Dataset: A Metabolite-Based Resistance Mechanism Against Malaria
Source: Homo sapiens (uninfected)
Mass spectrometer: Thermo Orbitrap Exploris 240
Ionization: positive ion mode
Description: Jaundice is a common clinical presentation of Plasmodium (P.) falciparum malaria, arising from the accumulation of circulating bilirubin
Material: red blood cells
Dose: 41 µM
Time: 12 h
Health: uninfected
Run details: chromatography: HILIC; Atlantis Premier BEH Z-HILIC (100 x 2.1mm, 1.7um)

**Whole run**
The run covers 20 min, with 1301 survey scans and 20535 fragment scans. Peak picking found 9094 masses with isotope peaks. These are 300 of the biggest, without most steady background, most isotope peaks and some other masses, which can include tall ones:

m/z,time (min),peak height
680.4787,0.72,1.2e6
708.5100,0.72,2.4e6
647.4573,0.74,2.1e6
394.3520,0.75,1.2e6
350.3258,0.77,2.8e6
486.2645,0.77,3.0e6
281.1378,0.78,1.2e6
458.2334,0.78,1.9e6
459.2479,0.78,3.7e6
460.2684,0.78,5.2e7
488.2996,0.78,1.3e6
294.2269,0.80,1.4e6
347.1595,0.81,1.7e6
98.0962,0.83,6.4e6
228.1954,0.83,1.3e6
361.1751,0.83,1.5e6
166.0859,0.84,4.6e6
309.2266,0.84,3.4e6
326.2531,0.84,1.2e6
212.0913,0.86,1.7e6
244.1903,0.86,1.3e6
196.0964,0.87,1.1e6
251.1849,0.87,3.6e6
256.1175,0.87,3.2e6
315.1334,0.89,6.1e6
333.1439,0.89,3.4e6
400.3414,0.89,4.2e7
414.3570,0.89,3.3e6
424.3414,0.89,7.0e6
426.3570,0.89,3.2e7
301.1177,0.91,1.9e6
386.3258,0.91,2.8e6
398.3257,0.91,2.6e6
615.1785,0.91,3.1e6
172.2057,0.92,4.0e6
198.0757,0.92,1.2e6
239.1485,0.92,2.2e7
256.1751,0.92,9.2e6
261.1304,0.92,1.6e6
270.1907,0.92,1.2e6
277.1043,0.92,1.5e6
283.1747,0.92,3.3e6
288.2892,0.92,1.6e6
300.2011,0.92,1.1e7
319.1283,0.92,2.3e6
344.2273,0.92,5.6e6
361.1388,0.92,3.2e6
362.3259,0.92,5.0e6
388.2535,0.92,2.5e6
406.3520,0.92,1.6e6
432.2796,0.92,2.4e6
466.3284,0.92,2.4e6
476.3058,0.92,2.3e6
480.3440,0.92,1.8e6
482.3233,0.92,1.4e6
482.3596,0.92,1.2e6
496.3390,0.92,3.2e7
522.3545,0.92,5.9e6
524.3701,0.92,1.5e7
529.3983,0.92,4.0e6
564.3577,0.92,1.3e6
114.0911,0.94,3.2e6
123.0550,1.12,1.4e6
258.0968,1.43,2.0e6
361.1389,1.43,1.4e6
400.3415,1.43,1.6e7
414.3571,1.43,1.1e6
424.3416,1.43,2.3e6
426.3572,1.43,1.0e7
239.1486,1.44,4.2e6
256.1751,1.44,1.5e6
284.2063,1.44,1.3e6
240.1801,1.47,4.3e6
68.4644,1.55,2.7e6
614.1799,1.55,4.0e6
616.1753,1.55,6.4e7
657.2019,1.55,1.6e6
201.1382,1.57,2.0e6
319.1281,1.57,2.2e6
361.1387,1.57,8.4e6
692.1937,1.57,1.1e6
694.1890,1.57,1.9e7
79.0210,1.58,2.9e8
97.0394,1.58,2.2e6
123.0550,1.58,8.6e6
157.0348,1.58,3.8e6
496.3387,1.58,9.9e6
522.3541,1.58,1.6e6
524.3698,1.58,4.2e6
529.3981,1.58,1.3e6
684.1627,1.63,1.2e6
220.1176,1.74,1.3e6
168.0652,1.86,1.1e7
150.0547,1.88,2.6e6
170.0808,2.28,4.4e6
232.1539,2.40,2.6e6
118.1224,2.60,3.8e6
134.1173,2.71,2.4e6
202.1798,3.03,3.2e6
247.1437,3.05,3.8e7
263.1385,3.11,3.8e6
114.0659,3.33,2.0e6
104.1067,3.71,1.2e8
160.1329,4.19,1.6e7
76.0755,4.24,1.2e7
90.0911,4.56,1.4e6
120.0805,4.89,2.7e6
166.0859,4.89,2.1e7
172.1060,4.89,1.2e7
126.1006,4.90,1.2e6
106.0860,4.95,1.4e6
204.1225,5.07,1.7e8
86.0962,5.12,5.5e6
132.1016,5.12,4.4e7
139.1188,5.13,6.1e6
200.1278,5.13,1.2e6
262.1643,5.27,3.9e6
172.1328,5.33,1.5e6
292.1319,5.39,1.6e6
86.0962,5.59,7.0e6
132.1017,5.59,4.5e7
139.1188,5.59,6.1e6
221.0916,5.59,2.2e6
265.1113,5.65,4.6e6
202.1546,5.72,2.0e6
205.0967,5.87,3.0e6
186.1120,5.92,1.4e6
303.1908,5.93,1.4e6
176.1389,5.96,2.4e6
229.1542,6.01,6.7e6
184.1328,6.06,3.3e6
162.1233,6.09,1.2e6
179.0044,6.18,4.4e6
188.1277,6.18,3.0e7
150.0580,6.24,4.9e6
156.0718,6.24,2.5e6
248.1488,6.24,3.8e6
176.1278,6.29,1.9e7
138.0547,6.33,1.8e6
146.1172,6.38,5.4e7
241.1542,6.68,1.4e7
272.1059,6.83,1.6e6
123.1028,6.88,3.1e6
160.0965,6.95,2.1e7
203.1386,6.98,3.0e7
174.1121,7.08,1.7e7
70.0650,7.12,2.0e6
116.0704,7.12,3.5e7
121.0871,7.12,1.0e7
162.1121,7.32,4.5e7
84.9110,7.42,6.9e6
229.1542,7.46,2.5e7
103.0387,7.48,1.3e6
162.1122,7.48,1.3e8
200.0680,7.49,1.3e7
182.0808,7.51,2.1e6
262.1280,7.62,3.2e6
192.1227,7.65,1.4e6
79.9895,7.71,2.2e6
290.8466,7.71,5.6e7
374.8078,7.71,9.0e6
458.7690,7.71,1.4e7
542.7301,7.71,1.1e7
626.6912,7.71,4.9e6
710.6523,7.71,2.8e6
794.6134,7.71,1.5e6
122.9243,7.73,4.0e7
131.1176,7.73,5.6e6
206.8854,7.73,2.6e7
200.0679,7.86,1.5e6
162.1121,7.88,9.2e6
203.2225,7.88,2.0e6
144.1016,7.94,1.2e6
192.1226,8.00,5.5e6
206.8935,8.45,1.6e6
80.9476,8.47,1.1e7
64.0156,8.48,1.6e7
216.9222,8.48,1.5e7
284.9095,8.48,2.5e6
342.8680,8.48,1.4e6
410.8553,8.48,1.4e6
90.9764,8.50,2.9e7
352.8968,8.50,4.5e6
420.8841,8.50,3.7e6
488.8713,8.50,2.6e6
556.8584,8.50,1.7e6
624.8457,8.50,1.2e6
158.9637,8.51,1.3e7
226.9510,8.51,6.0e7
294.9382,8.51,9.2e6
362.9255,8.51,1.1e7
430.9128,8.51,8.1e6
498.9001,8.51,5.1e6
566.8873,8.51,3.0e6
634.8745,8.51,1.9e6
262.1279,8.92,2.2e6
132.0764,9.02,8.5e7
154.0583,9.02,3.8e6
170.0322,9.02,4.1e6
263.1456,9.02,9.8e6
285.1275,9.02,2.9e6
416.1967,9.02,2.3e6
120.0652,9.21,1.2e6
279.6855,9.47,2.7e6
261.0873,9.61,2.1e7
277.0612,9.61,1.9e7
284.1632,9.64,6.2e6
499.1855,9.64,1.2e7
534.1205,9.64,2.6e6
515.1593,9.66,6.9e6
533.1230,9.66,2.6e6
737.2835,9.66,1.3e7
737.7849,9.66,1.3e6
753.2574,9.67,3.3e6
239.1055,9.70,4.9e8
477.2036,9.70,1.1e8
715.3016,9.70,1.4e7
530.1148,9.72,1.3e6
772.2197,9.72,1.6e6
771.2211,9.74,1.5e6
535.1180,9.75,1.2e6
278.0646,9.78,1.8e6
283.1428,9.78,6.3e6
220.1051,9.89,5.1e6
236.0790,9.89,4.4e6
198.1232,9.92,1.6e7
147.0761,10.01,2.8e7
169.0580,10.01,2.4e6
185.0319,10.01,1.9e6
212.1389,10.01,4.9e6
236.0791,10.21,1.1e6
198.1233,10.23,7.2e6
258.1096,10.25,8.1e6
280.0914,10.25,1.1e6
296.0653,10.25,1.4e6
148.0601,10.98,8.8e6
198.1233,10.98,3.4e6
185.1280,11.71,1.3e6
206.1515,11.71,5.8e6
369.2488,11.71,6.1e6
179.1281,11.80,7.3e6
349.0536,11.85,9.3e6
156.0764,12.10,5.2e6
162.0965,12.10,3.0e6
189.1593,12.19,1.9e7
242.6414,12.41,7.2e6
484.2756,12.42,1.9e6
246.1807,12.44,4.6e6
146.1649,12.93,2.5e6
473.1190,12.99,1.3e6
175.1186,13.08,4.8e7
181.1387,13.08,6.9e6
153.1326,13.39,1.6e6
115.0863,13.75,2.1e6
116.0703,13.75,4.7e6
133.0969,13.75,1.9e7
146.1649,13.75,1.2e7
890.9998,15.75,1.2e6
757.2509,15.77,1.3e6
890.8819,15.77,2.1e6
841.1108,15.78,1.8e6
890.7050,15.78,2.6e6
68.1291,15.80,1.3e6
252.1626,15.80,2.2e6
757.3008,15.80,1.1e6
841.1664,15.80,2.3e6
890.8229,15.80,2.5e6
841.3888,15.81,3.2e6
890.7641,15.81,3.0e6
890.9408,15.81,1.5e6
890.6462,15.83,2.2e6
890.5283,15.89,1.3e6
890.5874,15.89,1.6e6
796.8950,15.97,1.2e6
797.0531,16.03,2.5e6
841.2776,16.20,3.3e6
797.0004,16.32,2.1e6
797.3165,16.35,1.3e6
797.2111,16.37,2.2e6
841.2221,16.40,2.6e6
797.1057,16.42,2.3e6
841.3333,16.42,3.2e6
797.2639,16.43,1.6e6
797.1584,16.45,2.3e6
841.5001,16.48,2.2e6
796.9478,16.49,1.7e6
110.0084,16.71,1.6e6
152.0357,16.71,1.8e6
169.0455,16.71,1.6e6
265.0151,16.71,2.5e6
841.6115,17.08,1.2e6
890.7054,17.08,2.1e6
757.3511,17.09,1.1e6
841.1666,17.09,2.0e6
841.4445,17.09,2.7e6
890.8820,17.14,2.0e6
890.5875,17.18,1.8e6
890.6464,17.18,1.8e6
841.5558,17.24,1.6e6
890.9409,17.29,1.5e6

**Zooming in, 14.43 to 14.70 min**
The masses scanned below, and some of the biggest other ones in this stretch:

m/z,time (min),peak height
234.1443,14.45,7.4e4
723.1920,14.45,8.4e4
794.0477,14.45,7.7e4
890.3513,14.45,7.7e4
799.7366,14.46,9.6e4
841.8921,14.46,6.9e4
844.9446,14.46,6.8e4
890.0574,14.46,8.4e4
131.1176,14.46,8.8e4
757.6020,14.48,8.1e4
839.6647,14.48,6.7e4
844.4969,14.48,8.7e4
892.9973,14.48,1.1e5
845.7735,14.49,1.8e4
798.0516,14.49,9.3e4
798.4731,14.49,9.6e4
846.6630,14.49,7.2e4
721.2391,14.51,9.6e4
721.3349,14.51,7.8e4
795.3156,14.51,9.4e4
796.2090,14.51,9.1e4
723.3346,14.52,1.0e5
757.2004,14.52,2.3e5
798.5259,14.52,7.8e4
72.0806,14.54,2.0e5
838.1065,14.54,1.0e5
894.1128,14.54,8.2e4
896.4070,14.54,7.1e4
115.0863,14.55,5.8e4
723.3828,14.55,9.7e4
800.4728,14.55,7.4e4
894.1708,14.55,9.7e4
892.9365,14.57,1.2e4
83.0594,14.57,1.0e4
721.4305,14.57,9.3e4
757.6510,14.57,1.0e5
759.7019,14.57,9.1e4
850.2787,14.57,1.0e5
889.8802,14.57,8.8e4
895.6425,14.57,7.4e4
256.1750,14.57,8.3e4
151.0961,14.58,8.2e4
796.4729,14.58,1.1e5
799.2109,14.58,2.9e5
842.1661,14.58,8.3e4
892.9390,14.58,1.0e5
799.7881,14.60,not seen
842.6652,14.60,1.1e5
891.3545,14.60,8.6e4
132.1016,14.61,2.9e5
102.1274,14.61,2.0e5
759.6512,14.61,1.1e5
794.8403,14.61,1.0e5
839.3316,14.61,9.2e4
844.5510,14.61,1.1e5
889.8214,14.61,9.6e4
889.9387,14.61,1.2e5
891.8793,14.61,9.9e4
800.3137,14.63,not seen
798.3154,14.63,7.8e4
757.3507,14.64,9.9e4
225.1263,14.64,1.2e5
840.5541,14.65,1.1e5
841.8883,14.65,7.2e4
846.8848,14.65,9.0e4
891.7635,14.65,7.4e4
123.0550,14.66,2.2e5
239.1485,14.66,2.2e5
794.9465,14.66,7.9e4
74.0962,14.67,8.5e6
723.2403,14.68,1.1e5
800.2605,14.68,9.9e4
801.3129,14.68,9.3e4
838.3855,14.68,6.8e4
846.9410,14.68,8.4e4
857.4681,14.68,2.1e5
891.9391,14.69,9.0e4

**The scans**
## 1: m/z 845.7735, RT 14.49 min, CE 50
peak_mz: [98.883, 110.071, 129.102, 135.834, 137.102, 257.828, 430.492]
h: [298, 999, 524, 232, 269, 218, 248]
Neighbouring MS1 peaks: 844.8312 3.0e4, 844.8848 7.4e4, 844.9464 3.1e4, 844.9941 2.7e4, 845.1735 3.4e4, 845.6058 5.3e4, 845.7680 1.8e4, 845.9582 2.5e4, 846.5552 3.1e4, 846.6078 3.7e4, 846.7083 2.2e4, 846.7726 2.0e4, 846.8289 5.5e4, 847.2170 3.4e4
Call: Low-mass fragments fit 129.102 C6H13N2O+, 110.071 C5H8N3+. Often a marker: 110.071 (histidine immonium); isomers are possible. The spectrum may be mixed.

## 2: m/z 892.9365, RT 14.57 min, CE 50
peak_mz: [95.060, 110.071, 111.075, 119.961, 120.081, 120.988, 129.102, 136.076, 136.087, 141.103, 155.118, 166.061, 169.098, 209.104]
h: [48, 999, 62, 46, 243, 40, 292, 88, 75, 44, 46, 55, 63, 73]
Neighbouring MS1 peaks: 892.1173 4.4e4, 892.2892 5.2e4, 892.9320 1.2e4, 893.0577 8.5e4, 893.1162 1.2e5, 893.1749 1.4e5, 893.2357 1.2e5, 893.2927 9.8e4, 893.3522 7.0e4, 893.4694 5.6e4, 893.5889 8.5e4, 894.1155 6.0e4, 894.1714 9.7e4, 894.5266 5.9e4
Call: Low-mass fragments fit 166.061 C7H8N3O2+, 136.076 C8H10NO+, 129.102 C6H13N2O+, 120.081 C8H10N+, 110.071 C5H8N3+. Often a marker: 120.081 (phenylalanine immonium), 110.071 (histidine immonium); isomers are possible. The spectrum may be mixed.

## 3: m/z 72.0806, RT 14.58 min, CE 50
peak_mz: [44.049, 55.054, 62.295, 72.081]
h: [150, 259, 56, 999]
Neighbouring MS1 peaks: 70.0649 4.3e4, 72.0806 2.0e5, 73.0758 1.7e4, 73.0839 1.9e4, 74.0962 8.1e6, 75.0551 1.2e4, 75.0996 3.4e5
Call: Ion C4H10N+, likely [M+H]+ of C4H9N; structure open. Estimated probability 0.88.
Structure candidates for C4H9N [M+H]+, most likely first:
- Pyrrolidine, C1CCNC1 0.18
- butan-1-imine, CCCC=N 0.03
- something else 0.79
Fragment ions:
- 44.049 = C2H6N+ (loss of C2H4)
- 55.054 = C4H7+ (loss of NH3)
- 72.081 = C4H10N+ (precursor)

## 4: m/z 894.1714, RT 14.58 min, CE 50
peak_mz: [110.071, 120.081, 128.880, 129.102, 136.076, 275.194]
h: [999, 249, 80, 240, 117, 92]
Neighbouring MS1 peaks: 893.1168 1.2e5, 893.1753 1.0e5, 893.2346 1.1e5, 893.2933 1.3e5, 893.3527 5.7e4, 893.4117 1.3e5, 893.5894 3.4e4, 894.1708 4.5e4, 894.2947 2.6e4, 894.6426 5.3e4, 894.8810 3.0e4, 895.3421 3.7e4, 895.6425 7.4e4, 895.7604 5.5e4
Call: Low-mass fragments fit 136.076 C8H10NO+, 129.102 C6H13N2O+, 120.081 C8H10N+, 110.071 C5H8N3+. Often a marker: 120.081 (phenylalanine immonium), 110.071 (histidine immonium); isomers are possible. The spectrum may be mixed.

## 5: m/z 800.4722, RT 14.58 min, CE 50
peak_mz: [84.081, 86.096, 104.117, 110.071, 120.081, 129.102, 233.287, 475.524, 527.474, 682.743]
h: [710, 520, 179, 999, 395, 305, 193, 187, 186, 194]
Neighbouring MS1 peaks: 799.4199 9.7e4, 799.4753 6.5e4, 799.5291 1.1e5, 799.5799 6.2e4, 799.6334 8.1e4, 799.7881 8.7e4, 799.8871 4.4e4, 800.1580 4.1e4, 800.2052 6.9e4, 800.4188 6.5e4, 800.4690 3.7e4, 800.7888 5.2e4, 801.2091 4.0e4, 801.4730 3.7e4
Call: Low-mass fragments fit 129.102 C6H13N2O+, 120.081 C8H10N+, 110.071 C5H8N3+, 86.096 C5H12N+, 84.081 C5H10N+. Often a marker: 120.081 (phenylalanine immonium), 110.071 (histidine immonium), 86.096 (leucine or isoleucine immonium); isomers are possible. The spectrum may be mixed.

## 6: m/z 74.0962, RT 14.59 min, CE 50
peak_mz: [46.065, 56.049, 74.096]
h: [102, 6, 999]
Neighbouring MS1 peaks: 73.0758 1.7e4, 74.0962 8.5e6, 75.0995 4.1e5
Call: Ion formula C4H12N+; adduct and structure open. Estimated probability 1.00. Class: Organonitrogen compounds. May be an in-source fragment.
Fragment ions:
- 46.065 = C2H8N+ (loss of C2H4)
- 74.096 = C4H12N+ (precursor)

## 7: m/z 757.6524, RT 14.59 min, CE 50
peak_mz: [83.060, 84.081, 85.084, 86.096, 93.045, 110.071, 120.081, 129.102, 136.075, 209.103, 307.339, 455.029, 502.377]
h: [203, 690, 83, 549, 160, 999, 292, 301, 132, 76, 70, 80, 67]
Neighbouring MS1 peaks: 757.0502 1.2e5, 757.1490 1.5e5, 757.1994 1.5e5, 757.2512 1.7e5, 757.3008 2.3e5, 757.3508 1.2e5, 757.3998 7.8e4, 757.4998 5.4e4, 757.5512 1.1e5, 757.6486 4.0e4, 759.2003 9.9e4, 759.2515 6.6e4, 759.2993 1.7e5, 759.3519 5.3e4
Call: Low-mass fragments fit 136.075 C8H10NO+, 129.102 C6H13N2O+, 120.081 C8H10N+, 110.071 C5H8N3+, 93.045 C5H5N2+, 86.096 C5H12N+, 84.081 C5H10N+, 83.060 C4H7N2+. Often a marker: 120.081 (phenylalanine immonium), 110.071 (histidine immonium), 86.096 (leucine or isoleucine immonium); isomers are possible. The spectrum may be mixed.

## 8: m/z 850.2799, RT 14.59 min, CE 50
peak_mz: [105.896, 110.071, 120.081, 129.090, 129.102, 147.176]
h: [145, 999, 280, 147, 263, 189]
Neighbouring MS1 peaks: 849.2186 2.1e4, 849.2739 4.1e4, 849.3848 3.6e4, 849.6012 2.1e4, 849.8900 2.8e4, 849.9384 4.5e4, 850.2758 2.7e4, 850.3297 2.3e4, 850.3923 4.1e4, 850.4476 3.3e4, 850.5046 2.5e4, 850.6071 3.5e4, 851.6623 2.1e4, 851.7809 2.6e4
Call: Low-mass fragments fit 129.102 C6H13N2O+, 120.081 C8H10N+, 110.071 C5H8N3+. Often a marker: 120.081 (phenylalanine immonium), 110.071 (histidine immonium); isomers are possible. The spectrum may be mixed.

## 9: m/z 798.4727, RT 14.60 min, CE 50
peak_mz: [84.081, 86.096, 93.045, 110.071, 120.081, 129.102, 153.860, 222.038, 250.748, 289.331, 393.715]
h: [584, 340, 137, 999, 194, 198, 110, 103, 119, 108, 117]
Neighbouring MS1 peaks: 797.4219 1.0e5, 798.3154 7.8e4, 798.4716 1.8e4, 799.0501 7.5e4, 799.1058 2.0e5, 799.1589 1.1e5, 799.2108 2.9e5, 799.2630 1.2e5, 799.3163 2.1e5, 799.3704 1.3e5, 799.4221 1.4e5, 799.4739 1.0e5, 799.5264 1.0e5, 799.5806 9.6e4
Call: Low-mass fragments fit 129.102 C6H13N2O+, 120.081 C8H10N+, 110.071 C5H8N3+, 93.045 C5H5N2+, 86.096 C5H12N+, 84.081 C5H10N+. Often a marker: 120.081 (phenylalanine immonium), 110.071 (histidine immonium), 86.096 (leucine or isoleucine immonium); isomers are possible. The spectrum may be mixed.

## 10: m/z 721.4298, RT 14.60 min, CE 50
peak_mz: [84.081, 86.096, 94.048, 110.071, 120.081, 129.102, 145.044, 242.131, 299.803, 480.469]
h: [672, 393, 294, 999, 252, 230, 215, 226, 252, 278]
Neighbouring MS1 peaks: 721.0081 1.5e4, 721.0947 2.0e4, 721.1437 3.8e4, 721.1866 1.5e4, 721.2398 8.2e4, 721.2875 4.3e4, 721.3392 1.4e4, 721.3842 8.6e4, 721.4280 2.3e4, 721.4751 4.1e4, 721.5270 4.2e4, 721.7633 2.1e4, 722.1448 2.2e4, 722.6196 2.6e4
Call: Low-mass fragments fit 129.102 C6H13N2O+, 120.081 C8H10N+, 110.071 C5H8N3+, 86.096 C5H12N+, 84.081 C5H10N+. Often a marker: 120.081 (phenylalanine immonium), 110.071 (histidine immonium), 86.096 (leucine or isoleucine immonium); isomers are possible. The spectrum may be mixed.

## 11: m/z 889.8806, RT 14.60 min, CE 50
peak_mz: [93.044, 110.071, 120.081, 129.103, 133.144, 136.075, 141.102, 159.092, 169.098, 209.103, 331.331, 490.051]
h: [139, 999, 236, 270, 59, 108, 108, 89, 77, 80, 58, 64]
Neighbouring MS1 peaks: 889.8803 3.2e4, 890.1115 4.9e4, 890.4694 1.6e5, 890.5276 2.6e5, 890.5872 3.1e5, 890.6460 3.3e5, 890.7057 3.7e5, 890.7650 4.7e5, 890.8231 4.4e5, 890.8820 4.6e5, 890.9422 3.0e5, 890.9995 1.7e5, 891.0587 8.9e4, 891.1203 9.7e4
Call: Low-mass fragments fit 159.092 C10H11N2+, 141.102 C7H13N2O+, 136.075 C8H10NO+, 133.144 C5H17N4+, 129.103 C6H13N2O+, 120.081 C8H10N+, 110.071 C5H8N3+, 93.044 C5H5N2+. Often a marker: 120.081 (phenylalanine immonium), 110.071 (histidine immonium); isomers are possible. The spectrum may be mixed.

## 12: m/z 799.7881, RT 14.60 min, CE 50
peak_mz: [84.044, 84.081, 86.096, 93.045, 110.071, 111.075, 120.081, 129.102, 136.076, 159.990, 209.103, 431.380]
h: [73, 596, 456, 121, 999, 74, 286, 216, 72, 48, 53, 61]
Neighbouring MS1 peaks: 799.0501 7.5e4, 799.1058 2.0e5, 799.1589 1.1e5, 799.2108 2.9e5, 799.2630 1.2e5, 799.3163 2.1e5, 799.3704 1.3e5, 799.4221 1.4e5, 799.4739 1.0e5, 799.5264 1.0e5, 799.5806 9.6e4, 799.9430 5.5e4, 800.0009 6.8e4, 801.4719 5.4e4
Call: Low-mass fragments fit 136.076 C8H10NO+, 129.102 C6H13N2O+, 120.081 C8H10N+, 110.071 C5H8N3+, 93.045 C5H5N2+, 86.096 C5H12N+, 84.081 C5H10N+, 84.044 C4H6NO+. Often a marker: 120.081 (phenylalanine immonium), 110.071 (histidine immonium), 86.096 (leucine or isoleucine immonium); isomers are possible.

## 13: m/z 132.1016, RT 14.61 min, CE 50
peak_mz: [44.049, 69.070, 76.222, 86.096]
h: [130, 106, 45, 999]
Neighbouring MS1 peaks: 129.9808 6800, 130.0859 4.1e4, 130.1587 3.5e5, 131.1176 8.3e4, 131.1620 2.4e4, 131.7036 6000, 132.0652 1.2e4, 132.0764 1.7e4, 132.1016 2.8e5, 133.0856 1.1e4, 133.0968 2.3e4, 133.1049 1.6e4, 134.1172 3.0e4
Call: [M+H]+ of C6H13NO2; probably Leucine, CC(C)CC(N)C(=O)O or a near isomer. Estimated probability 0.82. Class: Carboxylic acids and derivatives.
Fragment ions:
- 44.049 = C2H6N+ (loss of C4H8O2)
- 69.070 = C5H9+ (loss of CH5NO2)
- 86.096 = C5H12N+ (loss of CH2O2)

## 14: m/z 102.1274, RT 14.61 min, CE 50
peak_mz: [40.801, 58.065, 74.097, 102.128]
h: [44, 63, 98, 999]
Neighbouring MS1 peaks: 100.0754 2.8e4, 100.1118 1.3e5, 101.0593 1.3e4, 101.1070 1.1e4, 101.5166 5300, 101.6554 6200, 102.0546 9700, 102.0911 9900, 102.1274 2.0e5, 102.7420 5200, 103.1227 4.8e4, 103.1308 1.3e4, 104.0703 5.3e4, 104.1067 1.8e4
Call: Ion C6H16N+, likely [M+H]+ of C6H15N; structure open. Estimated probability 0.91. Class: Organonitrogen compounds.
Structure candidates for C6H15N [M+H]+, most likely first:
- Triethylamine, CCN(CC)CC 0.50
- something else 0.50
Fragment ions:
- 58.065 = C3H8N+ (loss of C3H8)
- 74.097 = C4H12N+ (loss of C2H4)
- 102.128 = C6H16N+ (precursor)

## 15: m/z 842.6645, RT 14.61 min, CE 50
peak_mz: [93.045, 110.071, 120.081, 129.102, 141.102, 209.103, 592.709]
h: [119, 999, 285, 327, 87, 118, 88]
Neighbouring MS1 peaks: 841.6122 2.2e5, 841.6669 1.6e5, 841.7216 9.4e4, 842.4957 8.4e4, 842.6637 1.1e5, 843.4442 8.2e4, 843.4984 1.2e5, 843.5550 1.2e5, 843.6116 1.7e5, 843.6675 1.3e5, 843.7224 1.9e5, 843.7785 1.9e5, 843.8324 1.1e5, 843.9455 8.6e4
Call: Low-mass fragments fit 141.102 C7H13N2O+, 129.102 C6H13N2O+, 120.081 C8H10N+, 110.071 C5H8N3+, 93.045 C5H5N2+. Often a marker: 120.081 (phenylalanine immonium), 110.071 (histidine immonium); isomers are possible. The spectrum may be mixed.

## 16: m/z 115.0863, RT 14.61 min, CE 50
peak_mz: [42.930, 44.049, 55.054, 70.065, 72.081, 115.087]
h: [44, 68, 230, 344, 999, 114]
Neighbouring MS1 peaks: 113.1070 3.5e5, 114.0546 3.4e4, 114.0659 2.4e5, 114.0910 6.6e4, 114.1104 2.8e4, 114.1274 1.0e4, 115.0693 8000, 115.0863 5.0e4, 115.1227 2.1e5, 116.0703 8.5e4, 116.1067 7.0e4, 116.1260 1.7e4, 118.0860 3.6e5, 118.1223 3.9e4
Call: Ion C5H11N2O+, likely [M+H]+ of C5H10N2O; structure open. Estimated probability 0.90. The spectrum may be mixed.
Fragment ions:
- 44.049 = C2H6N+ (loss of C3H5NO)
- 55.054 = C4H7+ (loss of CH4N2O)
- 70.065 = C4H8N+ (loss of CH3NO)
- 72.081 = C4H10N+ (loss of HNCO)
- 115.087 = C5H11N2O+ (precursor)

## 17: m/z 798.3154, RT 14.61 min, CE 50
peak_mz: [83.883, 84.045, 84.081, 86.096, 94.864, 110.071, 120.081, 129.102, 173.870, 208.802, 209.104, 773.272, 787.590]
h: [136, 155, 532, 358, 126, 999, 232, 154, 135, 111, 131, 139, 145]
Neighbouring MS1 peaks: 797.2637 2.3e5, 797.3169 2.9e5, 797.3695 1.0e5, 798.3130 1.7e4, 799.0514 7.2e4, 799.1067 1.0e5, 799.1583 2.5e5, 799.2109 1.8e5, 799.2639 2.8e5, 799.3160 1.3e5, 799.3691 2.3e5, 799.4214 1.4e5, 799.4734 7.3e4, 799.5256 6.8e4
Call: Low-mass fragments fit 129.102 C6H13N2O+, 120.081 C8H10N+, 110.071 C5H8N3+, 86.096 C5H12N+, 84.081 C5H10N+. Often a marker: 120.081 (phenylalanine immonium), 110.071 (histidine immonium), 86.096 (leucine or isoleucine immonium); isomers are possible. The spectrum may be mixed.

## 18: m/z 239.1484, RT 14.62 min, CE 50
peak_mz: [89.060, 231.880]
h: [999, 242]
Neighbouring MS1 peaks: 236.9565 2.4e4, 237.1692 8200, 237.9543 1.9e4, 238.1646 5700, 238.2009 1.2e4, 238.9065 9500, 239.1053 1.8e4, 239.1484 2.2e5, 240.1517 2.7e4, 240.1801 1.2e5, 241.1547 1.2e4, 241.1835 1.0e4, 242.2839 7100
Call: [M+H]+ of C10H22O6; best candidate, uncertain: pentaethylene glycol, OCCOCCOCCOCCOCCO. A better scan would help confirm this. Estimated probability 0.61.
Structure candidates for C10H22O6 [M+H]+, most likely first:
- pentaethylene glycol, OCCOCCOCCOCCOCCO 0.61
- something else 0.39
Fragment ions:
- 89.060 = C4H9O2+

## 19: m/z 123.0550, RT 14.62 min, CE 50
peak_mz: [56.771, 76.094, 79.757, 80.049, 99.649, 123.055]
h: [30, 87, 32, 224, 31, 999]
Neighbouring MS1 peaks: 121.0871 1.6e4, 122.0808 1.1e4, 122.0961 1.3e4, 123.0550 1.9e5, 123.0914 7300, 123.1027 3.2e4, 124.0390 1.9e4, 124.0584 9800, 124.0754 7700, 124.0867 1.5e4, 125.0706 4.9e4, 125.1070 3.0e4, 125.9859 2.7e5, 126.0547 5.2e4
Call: [M+H]+ of C6H6N2O; best candidate, uncertain: Nicotinamide, NC(=O)c1cccnc1. A better scan would help confirm this. Estimated probability 0.56.
Structure candidates for C6H6N2O [M+H]+, most likely first:
- Nicotinamide, NC(=O)c1cccnc1 0.56
- Isonicotinamide, NC(=O)c1ccncc1 0.11
- something else 0.33
Fragment ions:
- 80.049 = C5H6N+ (loss of HNCO)
- 123.055 = C6H7N2O+ (precursor)

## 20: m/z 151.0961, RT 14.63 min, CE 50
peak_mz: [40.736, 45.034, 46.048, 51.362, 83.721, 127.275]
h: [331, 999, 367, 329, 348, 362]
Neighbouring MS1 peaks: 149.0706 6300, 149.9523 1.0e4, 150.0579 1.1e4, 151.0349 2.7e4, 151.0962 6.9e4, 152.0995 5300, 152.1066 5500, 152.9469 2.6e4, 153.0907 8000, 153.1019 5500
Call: Ion formula C6H15O4+; adduct and structure open. A better scan would help confirm this. Some main peaks are unassigned, so the spectrum may be mixed.

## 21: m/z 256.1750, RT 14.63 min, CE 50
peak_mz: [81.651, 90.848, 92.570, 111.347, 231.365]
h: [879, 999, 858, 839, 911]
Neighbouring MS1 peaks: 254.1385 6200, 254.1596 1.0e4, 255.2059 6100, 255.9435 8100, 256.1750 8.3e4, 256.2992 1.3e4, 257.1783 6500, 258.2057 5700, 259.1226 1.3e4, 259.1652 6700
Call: Ion formula C10H26NO6+; adduct and structure open. Another ion of the same compound would help confirm this. Some main peaks are unassigned, so the spectrum may be mixed.

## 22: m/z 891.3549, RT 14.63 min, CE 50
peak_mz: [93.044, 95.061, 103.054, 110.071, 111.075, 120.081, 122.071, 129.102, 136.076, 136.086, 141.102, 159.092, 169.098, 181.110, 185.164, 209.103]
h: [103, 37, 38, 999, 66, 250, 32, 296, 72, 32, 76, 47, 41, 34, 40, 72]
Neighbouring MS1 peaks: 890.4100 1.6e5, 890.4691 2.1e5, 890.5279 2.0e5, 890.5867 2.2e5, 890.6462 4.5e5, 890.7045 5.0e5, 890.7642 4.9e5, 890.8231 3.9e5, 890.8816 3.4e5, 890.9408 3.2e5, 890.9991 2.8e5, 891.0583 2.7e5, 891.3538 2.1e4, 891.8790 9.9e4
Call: Low-mass fragments fit 141.102 C7H13N2O+, 136.076 C8H10NO+, 129.102 C6H13N2O+, 120.081 C8H10N+, 110.071 C5H8N3+, 93.044 C5H5N2+. Often a marker: 120.081 (phenylalanine immonium), 110.071 (histidine immonium); isomers are possible. The spectrum may be mixed.

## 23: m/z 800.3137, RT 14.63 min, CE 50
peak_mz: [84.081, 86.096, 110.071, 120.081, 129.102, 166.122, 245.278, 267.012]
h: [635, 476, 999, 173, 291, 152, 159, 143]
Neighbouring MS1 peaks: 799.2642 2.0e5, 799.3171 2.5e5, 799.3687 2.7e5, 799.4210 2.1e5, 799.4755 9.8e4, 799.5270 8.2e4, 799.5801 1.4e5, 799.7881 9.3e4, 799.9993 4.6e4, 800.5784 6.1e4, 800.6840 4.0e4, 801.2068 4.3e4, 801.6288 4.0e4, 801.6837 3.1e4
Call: Low-mass fragments fit 129.102 C6H13N2O+, 120.081 C8H10N+, 110.071 C5H8N3+, 86.096 C5H12N+, 84.081 C5H10N+. Often a marker: 120.081 (phenylalanine immonium), 110.071 (histidine immonium), 86.096 (leucine or isoleucine immonium); isomers are possible.

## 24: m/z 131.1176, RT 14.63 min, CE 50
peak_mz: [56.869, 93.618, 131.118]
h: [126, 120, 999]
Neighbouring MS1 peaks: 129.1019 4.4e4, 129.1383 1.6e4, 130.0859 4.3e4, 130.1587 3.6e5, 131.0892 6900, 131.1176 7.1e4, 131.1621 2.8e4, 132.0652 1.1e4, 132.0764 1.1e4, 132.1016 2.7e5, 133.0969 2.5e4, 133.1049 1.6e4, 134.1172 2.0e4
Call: Ion formula C6H15N2O+; adduct and structure open. A better scan would help confirm this.

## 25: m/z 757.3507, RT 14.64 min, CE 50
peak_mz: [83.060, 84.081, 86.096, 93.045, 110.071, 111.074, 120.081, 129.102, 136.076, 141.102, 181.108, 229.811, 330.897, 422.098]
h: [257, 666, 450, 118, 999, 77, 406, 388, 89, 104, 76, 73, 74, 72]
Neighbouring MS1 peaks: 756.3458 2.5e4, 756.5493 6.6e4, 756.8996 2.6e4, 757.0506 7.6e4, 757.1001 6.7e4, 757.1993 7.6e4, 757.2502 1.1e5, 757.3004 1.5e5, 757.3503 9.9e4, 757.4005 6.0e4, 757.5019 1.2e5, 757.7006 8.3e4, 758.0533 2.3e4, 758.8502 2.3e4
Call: Low-mass fragments fit 136.076 C8H10NO+, 129.102 C6H13N2O+, 120.081 C8H10N+, 110.071 C5H8N3+, 93.045 C5H5N2+, 86.096 C5H12N+, 84.081 C5H10N+, 83.060 C4H7N2+. Often a marker: 120.081 (phenylalanine immonium), 110.071 (histidine immonium), 86.096 (leucine or isoleucine immonium); isomers are possible. The spectrum may be mixed.

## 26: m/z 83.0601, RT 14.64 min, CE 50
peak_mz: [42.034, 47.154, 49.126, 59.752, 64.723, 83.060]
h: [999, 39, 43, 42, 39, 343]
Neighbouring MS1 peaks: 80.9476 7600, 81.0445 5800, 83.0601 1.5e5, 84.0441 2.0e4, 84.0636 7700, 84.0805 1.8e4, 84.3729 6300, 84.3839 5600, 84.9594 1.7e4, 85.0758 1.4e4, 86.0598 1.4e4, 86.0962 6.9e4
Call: Ion formula C4H7N2+; adduct and structure open. A better scan would help confirm this. Estimated probability 0.98.
Fragment ions:
- 42.034 = C2H4N+ (loss of C2H3N)
- 83.060 = C4H7N2+ (precursor)

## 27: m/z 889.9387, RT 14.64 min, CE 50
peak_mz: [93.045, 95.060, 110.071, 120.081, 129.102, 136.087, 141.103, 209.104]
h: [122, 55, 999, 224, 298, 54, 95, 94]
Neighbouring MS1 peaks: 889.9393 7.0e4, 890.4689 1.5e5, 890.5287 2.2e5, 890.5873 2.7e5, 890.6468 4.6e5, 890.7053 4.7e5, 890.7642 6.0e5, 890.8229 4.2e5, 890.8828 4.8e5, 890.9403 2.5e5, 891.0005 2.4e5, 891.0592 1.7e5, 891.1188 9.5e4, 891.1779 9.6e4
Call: Low-mass fragments fit 141.103 C7H13N2O+, 136.087 C7H10N3+, 129.102 C6H13N2O+, 120.081 C8H10N+, 110.071 C5H8N3+, 95.060 C5H7N2+, 93.045 C5H5N2+. Often a marker: 120.081 (phenylalanine immonium), 110.071 (histidine immonium); isomers are possible. The spectrum may be mixed.

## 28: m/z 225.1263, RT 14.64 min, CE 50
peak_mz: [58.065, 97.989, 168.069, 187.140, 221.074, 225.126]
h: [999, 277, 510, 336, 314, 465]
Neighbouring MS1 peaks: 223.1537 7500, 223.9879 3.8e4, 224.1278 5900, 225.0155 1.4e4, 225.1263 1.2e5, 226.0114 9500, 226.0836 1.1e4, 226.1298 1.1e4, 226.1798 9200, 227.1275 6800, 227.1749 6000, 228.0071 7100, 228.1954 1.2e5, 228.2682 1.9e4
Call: Tentative composition C8H21N2O3S+. Estimated probability 0.84.
Fragment ions:
- 58.065 = C3H8N+
- 168.069 = C5H14NO3S+ (loss of C3H7N)
- 225.126 = C8H21N2O3S+ (precursor)

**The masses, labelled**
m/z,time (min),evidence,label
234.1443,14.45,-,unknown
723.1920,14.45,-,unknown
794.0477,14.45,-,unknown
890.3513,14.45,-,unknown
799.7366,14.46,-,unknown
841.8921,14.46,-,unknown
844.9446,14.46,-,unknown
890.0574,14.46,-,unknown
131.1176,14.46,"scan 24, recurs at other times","probably C6H15N2O+ (perhaps background, or a peak's tail)"
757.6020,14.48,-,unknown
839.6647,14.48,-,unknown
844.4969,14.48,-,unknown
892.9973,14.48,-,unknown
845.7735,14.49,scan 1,unknown
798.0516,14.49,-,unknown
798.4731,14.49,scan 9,unknown
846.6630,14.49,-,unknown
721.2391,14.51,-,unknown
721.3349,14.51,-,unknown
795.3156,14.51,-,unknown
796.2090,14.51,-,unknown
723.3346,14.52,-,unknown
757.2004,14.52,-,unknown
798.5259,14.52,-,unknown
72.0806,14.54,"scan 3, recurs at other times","probably C4H9N [M+H]+ (perhaps background, or a peak's tail)"
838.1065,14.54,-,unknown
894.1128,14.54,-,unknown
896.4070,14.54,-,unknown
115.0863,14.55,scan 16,probably C5H10N2O [M+H]+ (the spectrum may be mixed)
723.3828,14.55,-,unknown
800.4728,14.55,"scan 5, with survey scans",probably an isotope peak of 798.4731
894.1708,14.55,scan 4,unknown
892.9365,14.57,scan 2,unknown
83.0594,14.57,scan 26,probably C4H7N2+
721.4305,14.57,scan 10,unknown
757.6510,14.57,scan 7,unknown
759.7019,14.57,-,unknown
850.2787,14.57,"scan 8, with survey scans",probably an isotope peak of 849.9411
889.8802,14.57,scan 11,unknown
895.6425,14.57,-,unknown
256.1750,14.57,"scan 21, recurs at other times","probably C10H26NO6+ (the spectrum may be mixed) (perhaps background, or a peak's tail)"
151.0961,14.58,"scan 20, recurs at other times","probably C6H15O4+ (the spectrum may be mixed) (perhaps background, or a peak's tail)"
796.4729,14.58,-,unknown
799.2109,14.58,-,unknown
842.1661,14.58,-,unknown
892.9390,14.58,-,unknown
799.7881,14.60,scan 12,unknown
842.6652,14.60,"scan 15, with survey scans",probably an isotope peak of 842.1661
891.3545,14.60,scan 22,unknown
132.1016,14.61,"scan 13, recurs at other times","likely Leucine or an isomer, C6H13NO2 [M+H]+ (perhaps background, or a peak's tail)"
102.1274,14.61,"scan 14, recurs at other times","probably C6H15N [M+H]+ (perhaps background, or a peak's tail)"
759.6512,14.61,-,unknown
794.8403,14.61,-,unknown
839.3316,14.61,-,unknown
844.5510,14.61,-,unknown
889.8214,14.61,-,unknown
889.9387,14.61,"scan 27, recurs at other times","unknown (perhaps background, or a peak's tail)"
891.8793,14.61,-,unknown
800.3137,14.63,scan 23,unknown
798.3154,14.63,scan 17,unknown
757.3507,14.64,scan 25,unknown
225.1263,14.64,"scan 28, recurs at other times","tentatively C8H21N2O3S+ (perhaps background, or a peak's tail)"
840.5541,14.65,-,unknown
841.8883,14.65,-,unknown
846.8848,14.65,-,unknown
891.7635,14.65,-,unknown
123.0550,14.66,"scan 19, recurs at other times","tentatively Nicotinamide, C6H6N2O [M+H]+ (perhaps background, or a peak's tail)"
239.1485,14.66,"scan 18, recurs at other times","tentatively pentaethylene glycol, C10H22O6 [M+H]+, usually a lab contaminant (perhaps background, or a peak's tail)"
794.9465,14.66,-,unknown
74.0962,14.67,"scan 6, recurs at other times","C4H12N+ (perhaps background, or a peak's tail)"
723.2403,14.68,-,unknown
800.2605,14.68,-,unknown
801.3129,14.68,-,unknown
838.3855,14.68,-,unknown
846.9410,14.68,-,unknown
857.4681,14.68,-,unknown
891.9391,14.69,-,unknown